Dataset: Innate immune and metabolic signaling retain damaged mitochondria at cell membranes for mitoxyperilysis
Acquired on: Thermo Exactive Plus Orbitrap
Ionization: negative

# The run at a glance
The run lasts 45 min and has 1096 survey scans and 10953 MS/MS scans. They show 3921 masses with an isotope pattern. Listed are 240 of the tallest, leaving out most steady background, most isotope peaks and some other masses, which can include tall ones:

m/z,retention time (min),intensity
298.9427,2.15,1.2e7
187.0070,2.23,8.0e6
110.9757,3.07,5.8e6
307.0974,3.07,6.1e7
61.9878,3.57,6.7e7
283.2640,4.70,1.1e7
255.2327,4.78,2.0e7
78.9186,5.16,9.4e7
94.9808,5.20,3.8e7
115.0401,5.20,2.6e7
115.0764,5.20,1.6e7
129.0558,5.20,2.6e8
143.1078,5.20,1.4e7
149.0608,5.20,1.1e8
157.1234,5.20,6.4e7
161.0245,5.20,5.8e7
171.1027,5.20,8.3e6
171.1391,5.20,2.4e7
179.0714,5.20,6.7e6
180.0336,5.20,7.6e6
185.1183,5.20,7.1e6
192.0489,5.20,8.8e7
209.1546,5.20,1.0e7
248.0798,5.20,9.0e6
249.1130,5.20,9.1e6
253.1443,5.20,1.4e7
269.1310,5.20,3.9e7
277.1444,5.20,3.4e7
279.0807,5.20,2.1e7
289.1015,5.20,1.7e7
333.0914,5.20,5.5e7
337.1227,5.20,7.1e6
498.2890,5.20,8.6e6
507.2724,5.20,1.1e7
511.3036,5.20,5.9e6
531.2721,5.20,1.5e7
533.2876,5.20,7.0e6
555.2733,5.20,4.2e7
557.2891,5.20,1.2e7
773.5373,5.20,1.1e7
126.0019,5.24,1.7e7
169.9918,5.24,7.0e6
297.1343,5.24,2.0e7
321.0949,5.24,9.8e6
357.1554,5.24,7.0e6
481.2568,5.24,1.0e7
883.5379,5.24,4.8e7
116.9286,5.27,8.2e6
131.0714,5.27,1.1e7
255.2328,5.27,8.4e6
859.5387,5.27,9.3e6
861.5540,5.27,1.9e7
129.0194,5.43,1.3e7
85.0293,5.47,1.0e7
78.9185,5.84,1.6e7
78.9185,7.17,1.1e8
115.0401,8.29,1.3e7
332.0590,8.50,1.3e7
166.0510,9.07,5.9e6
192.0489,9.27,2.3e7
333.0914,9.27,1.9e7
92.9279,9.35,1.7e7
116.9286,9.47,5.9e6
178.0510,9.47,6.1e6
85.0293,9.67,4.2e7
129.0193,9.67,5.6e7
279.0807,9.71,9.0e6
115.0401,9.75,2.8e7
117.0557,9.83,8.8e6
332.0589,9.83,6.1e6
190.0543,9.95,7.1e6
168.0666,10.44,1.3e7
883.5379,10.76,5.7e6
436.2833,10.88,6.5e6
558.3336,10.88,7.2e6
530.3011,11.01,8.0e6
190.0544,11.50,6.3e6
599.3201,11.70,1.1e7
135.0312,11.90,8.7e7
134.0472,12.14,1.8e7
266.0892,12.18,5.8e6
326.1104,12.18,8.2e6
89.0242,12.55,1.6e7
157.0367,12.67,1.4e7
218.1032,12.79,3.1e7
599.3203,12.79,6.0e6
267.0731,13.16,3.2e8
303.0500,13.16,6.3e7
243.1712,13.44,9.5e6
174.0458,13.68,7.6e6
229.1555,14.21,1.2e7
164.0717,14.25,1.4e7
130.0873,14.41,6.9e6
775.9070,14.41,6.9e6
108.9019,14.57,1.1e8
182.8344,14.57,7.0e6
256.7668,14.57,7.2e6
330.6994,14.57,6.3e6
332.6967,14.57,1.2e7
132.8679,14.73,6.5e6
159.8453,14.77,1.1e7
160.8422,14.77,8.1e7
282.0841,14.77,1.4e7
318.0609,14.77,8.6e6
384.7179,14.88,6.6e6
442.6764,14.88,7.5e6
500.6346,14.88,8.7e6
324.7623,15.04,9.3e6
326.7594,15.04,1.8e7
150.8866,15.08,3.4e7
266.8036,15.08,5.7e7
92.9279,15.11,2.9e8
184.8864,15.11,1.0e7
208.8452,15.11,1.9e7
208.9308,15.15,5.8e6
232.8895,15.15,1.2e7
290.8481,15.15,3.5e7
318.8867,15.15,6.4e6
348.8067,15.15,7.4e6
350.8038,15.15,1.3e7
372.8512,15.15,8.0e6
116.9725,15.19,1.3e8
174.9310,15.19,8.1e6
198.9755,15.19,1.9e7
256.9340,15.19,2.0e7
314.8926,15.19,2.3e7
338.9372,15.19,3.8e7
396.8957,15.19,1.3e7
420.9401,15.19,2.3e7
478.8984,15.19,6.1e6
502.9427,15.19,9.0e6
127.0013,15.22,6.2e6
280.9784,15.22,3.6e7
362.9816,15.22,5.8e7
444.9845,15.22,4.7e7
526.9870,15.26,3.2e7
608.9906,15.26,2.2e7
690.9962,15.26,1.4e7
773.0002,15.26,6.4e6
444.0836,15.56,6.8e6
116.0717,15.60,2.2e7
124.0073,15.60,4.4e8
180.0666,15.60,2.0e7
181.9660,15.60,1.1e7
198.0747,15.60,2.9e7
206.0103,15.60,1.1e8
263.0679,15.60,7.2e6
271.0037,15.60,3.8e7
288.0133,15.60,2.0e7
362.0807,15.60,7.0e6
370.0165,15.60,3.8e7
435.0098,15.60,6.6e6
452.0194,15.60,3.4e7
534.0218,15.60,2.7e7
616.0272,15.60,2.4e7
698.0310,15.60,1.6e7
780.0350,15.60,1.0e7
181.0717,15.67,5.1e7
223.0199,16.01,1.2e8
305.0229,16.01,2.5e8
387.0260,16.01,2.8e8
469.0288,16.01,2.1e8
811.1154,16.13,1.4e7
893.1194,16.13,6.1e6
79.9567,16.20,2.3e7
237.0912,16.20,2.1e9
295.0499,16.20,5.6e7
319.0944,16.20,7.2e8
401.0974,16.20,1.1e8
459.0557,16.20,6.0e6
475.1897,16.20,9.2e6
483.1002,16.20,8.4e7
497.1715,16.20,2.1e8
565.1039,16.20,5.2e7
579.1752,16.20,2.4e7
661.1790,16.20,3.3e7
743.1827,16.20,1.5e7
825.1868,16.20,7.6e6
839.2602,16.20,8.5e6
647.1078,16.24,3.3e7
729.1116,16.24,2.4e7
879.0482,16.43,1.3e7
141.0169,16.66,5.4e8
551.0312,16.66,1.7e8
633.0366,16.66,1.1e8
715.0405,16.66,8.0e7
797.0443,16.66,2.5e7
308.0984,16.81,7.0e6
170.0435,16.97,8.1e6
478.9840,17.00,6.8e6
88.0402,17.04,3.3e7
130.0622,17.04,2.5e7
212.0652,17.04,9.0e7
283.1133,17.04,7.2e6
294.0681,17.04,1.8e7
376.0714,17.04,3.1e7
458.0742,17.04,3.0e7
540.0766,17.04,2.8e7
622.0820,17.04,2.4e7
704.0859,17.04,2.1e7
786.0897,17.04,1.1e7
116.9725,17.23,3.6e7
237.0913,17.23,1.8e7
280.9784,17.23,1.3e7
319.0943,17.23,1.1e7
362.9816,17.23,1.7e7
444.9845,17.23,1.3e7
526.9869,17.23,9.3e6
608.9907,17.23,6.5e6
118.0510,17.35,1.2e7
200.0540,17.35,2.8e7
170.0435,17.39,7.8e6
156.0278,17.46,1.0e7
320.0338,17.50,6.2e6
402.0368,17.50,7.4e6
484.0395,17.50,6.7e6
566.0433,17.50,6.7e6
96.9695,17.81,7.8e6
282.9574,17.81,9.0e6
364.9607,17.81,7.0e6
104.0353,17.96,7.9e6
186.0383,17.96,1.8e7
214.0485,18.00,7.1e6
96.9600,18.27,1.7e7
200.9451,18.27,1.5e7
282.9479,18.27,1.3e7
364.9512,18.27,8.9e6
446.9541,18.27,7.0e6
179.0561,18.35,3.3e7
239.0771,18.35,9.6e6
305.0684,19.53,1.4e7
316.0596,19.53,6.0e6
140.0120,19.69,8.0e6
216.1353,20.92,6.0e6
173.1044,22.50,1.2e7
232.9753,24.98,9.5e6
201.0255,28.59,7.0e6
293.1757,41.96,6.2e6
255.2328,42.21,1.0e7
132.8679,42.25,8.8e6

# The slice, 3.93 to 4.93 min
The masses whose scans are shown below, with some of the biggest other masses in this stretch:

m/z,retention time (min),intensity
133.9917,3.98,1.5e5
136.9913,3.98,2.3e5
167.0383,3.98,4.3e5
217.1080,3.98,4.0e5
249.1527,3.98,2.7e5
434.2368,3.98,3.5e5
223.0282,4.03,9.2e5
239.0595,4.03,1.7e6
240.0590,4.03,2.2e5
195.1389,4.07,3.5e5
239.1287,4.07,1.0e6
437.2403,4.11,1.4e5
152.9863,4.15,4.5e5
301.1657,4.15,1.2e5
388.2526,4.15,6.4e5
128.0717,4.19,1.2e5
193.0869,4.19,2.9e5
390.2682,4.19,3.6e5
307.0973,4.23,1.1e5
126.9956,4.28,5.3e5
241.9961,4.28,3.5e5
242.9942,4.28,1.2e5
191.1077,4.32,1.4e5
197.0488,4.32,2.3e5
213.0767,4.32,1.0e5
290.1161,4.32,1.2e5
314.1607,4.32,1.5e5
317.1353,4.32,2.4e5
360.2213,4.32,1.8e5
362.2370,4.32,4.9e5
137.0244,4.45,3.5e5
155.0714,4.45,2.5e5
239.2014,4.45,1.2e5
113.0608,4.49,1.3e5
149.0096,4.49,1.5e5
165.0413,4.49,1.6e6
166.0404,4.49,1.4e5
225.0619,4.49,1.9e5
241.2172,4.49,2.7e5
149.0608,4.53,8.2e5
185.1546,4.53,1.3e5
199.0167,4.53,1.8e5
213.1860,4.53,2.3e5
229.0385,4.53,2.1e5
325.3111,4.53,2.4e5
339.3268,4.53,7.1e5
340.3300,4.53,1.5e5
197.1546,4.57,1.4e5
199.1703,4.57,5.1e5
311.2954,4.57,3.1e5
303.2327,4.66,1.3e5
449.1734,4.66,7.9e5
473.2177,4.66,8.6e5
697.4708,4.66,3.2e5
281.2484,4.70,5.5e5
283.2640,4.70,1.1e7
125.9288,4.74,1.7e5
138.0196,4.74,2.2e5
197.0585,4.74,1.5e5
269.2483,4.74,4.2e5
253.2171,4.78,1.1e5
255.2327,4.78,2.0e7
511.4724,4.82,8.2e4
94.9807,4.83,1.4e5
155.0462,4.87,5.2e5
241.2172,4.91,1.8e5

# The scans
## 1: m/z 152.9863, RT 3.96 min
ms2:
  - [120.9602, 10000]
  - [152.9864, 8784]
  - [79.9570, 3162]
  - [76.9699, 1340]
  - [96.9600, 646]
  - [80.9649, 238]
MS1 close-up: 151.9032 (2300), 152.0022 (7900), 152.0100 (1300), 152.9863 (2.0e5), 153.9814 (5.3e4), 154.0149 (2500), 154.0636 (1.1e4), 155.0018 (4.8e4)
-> Tentatively 2-methoxy-2-oxoethanesulfonic acid, COC(=O)CS(=O)(=O)O or a related isomer (C3H6O5S, [M-H]-). Likely class: Organic sulfonic acids and derivatives.
Chance of each structure for C3H6O5S [M-H]-:
- 2-methoxy-2-oxoethanesulfonic acid, COC(=O)CS(=O)(=O)O (0.43)
- other (0.57)

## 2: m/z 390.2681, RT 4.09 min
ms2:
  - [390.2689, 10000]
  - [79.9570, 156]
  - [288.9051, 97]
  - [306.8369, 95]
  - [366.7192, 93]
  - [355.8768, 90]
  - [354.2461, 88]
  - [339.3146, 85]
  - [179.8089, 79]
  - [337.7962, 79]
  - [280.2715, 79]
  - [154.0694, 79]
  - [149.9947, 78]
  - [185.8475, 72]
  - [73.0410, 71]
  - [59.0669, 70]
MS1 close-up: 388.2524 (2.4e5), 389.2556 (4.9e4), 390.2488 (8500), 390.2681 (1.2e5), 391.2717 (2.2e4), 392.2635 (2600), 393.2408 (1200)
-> Composition C20H40NO4S-; not identified further. This scan alone may not settle the call.

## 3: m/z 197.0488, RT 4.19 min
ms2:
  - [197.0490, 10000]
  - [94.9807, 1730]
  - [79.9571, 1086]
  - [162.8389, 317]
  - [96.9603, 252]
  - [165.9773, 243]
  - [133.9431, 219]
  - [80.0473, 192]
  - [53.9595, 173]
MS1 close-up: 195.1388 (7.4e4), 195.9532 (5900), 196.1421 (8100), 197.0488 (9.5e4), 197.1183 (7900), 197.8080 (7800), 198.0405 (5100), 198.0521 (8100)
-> Likely formula C6H14O5S ([M-H]-, ion C6H13O5S-). This scan alone may not settle the call.

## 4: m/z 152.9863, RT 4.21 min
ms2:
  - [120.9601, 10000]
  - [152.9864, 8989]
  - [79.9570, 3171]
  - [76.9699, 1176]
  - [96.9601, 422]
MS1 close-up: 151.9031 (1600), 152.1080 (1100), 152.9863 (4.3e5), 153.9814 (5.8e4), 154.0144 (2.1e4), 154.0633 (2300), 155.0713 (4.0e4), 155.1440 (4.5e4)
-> Tentatively 2-methoxy-2-oxoethanesulfonic acid, COC(=O)CS(=O)(=O)O or a related isomer (C3H6O5S, [M-H]-). Likely class: Organic sulfonic acids and derivatives.
Chance of each structure for C3H6O5S [M-H]-:
- 2-methoxy-2-oxoethanesulfonic acid, COC(=O)CS(=O)(=O)O (0.43)
- other (0.57)

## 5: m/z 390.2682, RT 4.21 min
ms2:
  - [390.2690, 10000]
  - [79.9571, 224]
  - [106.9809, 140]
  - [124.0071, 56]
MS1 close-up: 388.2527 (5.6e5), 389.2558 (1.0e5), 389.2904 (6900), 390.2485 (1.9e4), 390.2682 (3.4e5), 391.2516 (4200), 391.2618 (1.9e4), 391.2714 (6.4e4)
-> Tentatively Tau-C18:0, CCCCCCCCCCCCCCCCCC(=O)NCCS(=O)(=O)O or a related isomer (C20H41NO4S, [M-H]-). Likely class: Fatty Acyls.

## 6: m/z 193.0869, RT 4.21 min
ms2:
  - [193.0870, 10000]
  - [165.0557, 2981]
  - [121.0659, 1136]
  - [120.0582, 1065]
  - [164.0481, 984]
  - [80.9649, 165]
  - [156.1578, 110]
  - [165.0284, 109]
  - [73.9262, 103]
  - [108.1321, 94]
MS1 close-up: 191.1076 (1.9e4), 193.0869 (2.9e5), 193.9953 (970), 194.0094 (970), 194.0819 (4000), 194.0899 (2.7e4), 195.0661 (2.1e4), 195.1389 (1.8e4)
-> Assigned ions: 165.0557 C9H9O3-, 121.0659 C8H9O-. Likely formula C11H14O3 ([M-H]-, ion C11H13O3-). Likely class: Benzene and substituted derivatives.

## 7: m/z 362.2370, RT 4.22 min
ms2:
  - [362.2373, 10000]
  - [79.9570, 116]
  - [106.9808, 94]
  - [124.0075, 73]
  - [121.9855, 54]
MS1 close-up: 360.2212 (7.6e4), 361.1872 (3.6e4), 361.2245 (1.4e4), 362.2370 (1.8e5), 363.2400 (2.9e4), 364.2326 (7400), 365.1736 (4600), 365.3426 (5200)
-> [M-H]- of C18H37NO4S; probably Tau-C16:0, CCCCCCCCCCCCCCCC(=O)NCCS(=O)(=O)O or a near isomer. Likely class: Fatty Acyls.

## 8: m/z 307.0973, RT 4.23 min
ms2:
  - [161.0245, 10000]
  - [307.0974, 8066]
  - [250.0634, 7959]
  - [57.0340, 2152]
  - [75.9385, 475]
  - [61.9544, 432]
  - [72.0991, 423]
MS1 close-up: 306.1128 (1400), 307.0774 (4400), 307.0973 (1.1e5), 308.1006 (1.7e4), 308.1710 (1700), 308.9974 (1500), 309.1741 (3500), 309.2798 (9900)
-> Fragment formulas: 161.0245 C9H5O3-, 57.0340 C3H5O-. Likely formula C19H16O4 ([M-H]-, ion C19H15O4-). Likely class: Coumarins and derivatives.

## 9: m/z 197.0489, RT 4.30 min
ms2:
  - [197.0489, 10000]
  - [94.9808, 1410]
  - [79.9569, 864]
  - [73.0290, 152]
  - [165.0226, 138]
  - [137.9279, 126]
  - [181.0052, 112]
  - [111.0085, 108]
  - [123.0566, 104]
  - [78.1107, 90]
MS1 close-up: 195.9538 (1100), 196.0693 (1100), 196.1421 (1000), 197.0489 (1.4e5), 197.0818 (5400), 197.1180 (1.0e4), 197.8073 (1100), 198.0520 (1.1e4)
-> Likely formula C6H14O5S ([M-H]-, ion C6H13O5S-). Likely class: Organic sulfonic acids and derivatives.

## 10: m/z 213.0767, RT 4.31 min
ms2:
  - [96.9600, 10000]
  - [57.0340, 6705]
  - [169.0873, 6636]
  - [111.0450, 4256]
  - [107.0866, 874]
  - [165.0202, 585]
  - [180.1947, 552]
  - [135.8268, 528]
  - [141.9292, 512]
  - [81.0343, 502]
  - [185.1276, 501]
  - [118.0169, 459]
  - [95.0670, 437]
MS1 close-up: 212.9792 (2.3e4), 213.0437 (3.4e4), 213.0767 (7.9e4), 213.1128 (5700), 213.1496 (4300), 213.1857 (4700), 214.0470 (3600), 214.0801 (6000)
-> Fragments: 169.0873 C9H13O3-, 57.0340 C3H5O-. Likely formula C10H14O5 ([M-H]-, ion C10H13O5-).

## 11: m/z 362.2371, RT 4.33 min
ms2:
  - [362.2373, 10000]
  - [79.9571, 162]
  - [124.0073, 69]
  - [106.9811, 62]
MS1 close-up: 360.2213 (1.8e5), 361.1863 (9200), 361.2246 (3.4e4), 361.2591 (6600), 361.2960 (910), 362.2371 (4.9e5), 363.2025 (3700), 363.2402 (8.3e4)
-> Fragment formulas: 124.0073 C2H6NO3S-, 106.9811 C2H3O3S-. [M-H]- of C18H37NO4S; probably Tau-C16:0, CCCCCCCCCCCCCCCC(=O)NCCS(=O)(=O)O or a near isomer. Likely class: Fatty Acyls.

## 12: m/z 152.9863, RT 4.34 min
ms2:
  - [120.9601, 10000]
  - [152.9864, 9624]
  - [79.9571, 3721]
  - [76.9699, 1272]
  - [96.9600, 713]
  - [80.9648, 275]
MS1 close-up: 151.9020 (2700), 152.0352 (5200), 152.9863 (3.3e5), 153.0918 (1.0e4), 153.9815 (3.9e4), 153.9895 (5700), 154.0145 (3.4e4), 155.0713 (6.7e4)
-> Tentatively 2-methoxy-2-oxoethanesulfonic acid, COC(=O)CS(=O)(=O)O or a related isomer (C3H6O5S, [M-H]-). Likely class: Organic sulfonic acids and derivatives.
Chance of each structure for C3H6O5S [M-H]-:
- 2-methoxy-2-oxoethanesulfonic acid, COC(=O)CS(=O)(=O)O (0.43)
- other (0.57)

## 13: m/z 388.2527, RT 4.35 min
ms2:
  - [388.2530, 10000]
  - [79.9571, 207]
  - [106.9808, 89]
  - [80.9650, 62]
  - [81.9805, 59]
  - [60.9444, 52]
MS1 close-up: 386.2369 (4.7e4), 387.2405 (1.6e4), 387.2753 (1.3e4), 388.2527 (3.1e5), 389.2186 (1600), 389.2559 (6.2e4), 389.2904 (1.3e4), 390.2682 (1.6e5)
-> Likely formula C20H39NO4S ([M-H]-, ion C20H38NO4S-).

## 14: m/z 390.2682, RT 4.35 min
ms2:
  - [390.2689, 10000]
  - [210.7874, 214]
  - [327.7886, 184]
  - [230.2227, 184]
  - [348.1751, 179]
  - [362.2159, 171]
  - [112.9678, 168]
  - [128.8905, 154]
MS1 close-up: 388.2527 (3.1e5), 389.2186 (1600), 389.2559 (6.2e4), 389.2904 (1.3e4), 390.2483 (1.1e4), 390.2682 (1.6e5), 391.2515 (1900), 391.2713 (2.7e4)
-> Composition C20H40NO4S-; not identified further. This scan alone may not settle the call.

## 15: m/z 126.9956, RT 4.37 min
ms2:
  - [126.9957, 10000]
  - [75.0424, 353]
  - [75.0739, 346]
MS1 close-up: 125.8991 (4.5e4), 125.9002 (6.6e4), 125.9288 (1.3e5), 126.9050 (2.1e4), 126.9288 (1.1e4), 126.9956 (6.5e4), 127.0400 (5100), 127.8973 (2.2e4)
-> Tentative composition C6H4ClO-. This scan alone may not settle the call.

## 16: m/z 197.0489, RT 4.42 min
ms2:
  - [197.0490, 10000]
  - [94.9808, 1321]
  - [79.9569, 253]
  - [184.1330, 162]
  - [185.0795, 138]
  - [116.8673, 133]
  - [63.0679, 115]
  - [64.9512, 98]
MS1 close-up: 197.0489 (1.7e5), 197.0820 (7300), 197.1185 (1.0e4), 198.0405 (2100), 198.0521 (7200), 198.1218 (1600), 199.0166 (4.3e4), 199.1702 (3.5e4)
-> Likely formula C6H14O5S ([M-H]-, ion C6H13O5S-). Likely class: Organic sulfonic acids and derivatives.

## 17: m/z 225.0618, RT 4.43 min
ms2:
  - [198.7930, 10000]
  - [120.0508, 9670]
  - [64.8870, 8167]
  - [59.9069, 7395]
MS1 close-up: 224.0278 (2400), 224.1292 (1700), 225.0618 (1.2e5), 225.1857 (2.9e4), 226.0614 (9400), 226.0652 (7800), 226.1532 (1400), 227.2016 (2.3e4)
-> Tentative composition C7H13O8-.

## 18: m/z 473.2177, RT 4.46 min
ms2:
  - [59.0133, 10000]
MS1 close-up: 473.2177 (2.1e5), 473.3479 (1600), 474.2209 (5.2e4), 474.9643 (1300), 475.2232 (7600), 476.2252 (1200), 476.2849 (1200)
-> Tentative composition C26H33O8-. This scan alone may not settle the call.

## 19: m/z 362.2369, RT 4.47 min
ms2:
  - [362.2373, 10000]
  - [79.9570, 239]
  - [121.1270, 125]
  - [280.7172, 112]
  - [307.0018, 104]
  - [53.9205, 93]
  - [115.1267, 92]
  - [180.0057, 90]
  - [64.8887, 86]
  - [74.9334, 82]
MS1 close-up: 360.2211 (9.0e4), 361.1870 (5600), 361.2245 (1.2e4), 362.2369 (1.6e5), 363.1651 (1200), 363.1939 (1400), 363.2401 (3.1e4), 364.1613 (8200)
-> Composition C18H36NO4S-; not identified further. This scan alone may not settle the call.

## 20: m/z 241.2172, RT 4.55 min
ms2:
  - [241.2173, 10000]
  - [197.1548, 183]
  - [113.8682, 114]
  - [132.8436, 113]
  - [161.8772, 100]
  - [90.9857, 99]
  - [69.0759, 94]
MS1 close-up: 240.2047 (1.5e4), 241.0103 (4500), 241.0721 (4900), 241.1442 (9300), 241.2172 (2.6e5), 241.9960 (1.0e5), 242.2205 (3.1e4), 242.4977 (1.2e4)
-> Tentative composition C15H29O2-.

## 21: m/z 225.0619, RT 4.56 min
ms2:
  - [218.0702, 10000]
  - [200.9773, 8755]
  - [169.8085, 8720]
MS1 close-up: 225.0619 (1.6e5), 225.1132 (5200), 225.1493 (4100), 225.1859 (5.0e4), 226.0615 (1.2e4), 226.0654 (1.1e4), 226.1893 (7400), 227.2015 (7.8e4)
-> Tentative composition C7H13O8-.

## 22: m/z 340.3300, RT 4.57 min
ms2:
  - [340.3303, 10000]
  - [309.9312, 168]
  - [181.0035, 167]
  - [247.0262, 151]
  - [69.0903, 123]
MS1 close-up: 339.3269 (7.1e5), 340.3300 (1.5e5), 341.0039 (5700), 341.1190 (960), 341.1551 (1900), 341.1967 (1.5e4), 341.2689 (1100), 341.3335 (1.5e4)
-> Tentative composition C22H43O2-. The selected precursor is its M+1 isotope peak.

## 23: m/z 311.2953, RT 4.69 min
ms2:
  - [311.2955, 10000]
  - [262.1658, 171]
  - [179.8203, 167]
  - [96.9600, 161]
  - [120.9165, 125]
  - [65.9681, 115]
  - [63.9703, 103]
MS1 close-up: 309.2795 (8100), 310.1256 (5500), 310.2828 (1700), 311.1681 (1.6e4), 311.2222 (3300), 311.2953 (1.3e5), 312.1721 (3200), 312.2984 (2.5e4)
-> Tentative composition C20H39O2-.

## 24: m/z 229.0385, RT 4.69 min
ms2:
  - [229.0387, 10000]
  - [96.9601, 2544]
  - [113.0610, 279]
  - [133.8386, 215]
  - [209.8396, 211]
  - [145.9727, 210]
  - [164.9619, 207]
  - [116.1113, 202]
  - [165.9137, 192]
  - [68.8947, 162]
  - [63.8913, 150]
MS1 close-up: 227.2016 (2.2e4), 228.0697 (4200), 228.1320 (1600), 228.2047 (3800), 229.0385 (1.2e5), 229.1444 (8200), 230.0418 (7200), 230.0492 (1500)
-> Tentative composition C6H13O7S-.

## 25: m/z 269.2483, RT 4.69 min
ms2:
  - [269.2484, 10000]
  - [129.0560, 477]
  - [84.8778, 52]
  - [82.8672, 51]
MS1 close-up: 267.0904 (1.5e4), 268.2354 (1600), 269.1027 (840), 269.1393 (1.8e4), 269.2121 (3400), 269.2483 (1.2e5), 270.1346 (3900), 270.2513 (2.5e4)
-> Tentative composition C17H33O2-.

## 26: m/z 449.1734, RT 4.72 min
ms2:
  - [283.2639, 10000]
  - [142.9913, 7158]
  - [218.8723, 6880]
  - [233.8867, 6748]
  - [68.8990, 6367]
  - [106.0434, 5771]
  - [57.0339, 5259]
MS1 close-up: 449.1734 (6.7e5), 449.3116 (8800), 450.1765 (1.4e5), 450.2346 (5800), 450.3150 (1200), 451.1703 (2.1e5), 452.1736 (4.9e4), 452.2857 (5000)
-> Assigned product ions: 142.9913 C6H4ClO2-, 57.0339 C3H5O-. Tentative composition C24H30ClO6-. Much of the strong signal is not assigned to this ion.

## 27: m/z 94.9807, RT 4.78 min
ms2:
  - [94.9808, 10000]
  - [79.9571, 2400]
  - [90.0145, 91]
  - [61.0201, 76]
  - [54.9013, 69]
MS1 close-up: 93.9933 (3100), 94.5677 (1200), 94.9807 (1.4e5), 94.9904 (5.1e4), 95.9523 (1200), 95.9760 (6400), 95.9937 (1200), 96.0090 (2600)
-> [M-H]- of CH4O3S; best candidate, uncertain: Methanesulfonic acid, CS(=O)(=O)O. Likely class: Organic sulfonic acids and derivatives.
Chance of each structure for CH4O3S [M-H]-:
- Methanesulfonic acid, CS(=O)(=O)O (0.60)
- methyl hydrogen sulfite, COS(=O)O (0.03)
- methanesulfinoperoxoic acid, CS(=O)OO (0.03)
- other (0.34)

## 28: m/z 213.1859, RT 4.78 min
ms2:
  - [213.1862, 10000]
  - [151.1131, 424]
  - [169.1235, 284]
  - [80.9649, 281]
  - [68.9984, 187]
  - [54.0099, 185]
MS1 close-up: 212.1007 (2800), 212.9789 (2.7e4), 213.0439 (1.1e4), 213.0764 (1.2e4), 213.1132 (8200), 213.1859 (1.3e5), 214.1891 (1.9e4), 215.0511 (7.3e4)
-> Assigned ions: 169.1235 C10H17O2-, 151.1131 C10H15O-. Composition C13H25O2-; not identified further.

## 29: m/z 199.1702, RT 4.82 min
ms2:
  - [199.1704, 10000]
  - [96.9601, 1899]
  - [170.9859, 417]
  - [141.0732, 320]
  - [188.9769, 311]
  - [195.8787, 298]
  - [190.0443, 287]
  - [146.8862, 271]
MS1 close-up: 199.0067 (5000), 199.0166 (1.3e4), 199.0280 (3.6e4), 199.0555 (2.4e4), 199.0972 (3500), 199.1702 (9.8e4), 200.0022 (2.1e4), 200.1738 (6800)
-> Tentative composition C12H23O2-.

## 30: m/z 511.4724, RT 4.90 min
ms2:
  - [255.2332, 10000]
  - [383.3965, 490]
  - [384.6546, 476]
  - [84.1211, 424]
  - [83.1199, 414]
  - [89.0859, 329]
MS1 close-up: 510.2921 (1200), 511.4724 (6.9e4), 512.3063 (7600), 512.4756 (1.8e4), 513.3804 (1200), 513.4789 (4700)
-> Composition C32H63O4-; not identified further.

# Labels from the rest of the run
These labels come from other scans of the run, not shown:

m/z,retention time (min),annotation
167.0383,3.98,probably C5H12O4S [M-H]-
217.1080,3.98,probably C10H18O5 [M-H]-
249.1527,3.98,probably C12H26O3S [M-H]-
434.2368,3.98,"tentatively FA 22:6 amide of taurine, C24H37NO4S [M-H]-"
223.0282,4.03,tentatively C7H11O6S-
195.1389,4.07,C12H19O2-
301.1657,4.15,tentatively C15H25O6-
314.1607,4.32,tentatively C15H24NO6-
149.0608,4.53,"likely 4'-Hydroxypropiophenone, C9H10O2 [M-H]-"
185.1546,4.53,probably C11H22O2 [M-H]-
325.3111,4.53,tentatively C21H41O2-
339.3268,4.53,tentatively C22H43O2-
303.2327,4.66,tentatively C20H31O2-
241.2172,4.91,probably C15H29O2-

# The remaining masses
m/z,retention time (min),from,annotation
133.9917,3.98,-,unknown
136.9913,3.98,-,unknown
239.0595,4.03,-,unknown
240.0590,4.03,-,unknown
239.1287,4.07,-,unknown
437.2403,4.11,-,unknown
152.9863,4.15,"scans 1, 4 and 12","tentatively 2-methoxy-2-oxoethanesulfonic acid or an isomer, C3H6O5S [M-H]-"
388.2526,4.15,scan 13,probably C20H39NO4S [M-H]-
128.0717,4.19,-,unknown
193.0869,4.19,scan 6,probably C11H14O3 [M-H]-
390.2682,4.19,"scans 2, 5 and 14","tentatively Tau-C18:0 or an isomer, C20H41NO4S [M-H]-"
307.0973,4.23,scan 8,probably C19H16O4 [M-H]-
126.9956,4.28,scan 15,tentatively C6H4ClO-
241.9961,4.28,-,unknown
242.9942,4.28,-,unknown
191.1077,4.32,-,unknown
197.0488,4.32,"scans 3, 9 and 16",probably C6H14O5S [M-H]-
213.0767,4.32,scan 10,probably C10H14O5 [M-H]-
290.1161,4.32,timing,probably [M+Cl]- of the molecule that gives 314.1607 (tentatively C13H21NO4)
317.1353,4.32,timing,probably [M+NO3]- of the molecule that gives 314.1607 (tentatively C13H21NO4)
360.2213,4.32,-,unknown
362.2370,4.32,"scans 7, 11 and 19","likely Tau-C16:0 or an isomer, C18H37NO4S [M-H]-"
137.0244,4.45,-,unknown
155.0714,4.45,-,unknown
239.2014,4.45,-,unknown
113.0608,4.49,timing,probably an in-source fragment of the molecule that gives 229.0385 (tentatively C6H13O7S-)
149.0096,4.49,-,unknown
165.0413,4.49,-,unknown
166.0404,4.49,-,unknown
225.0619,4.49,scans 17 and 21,tentatively C7H13O8-
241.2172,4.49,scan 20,tentatively C15H29O2-
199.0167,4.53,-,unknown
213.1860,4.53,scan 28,C13H25O2-
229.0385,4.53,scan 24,tentatively C6H13O7S-
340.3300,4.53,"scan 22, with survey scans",probably an isotope peak of 339.3268
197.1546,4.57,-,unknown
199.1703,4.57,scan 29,tentatively C12H23O2-
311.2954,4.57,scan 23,tentatively C20H39O2-
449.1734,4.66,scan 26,tentatively C24H30ClO6- (the spectrum may be mixed)
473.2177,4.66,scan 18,tentatively C26H33O8-
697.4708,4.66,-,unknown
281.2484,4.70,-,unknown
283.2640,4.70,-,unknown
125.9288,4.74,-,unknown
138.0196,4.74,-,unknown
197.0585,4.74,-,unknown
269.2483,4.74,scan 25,tentatively C17H33O2-
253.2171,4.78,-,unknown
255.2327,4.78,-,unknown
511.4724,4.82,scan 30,C32H63O4-
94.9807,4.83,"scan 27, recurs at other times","tentatively Methanesulfonic acid, CH4O3S [M-H]-, usually a lab contaminant (perhaps background, or a peak's tail)"
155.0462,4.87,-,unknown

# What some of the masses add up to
- At 4.32 min, 3 masses probably come from one molecule, C13H21NO4: 314.1607 [M+CH3COO]-, 290.1161 [M+Cl]- and 317.1353 [M+NO3]-.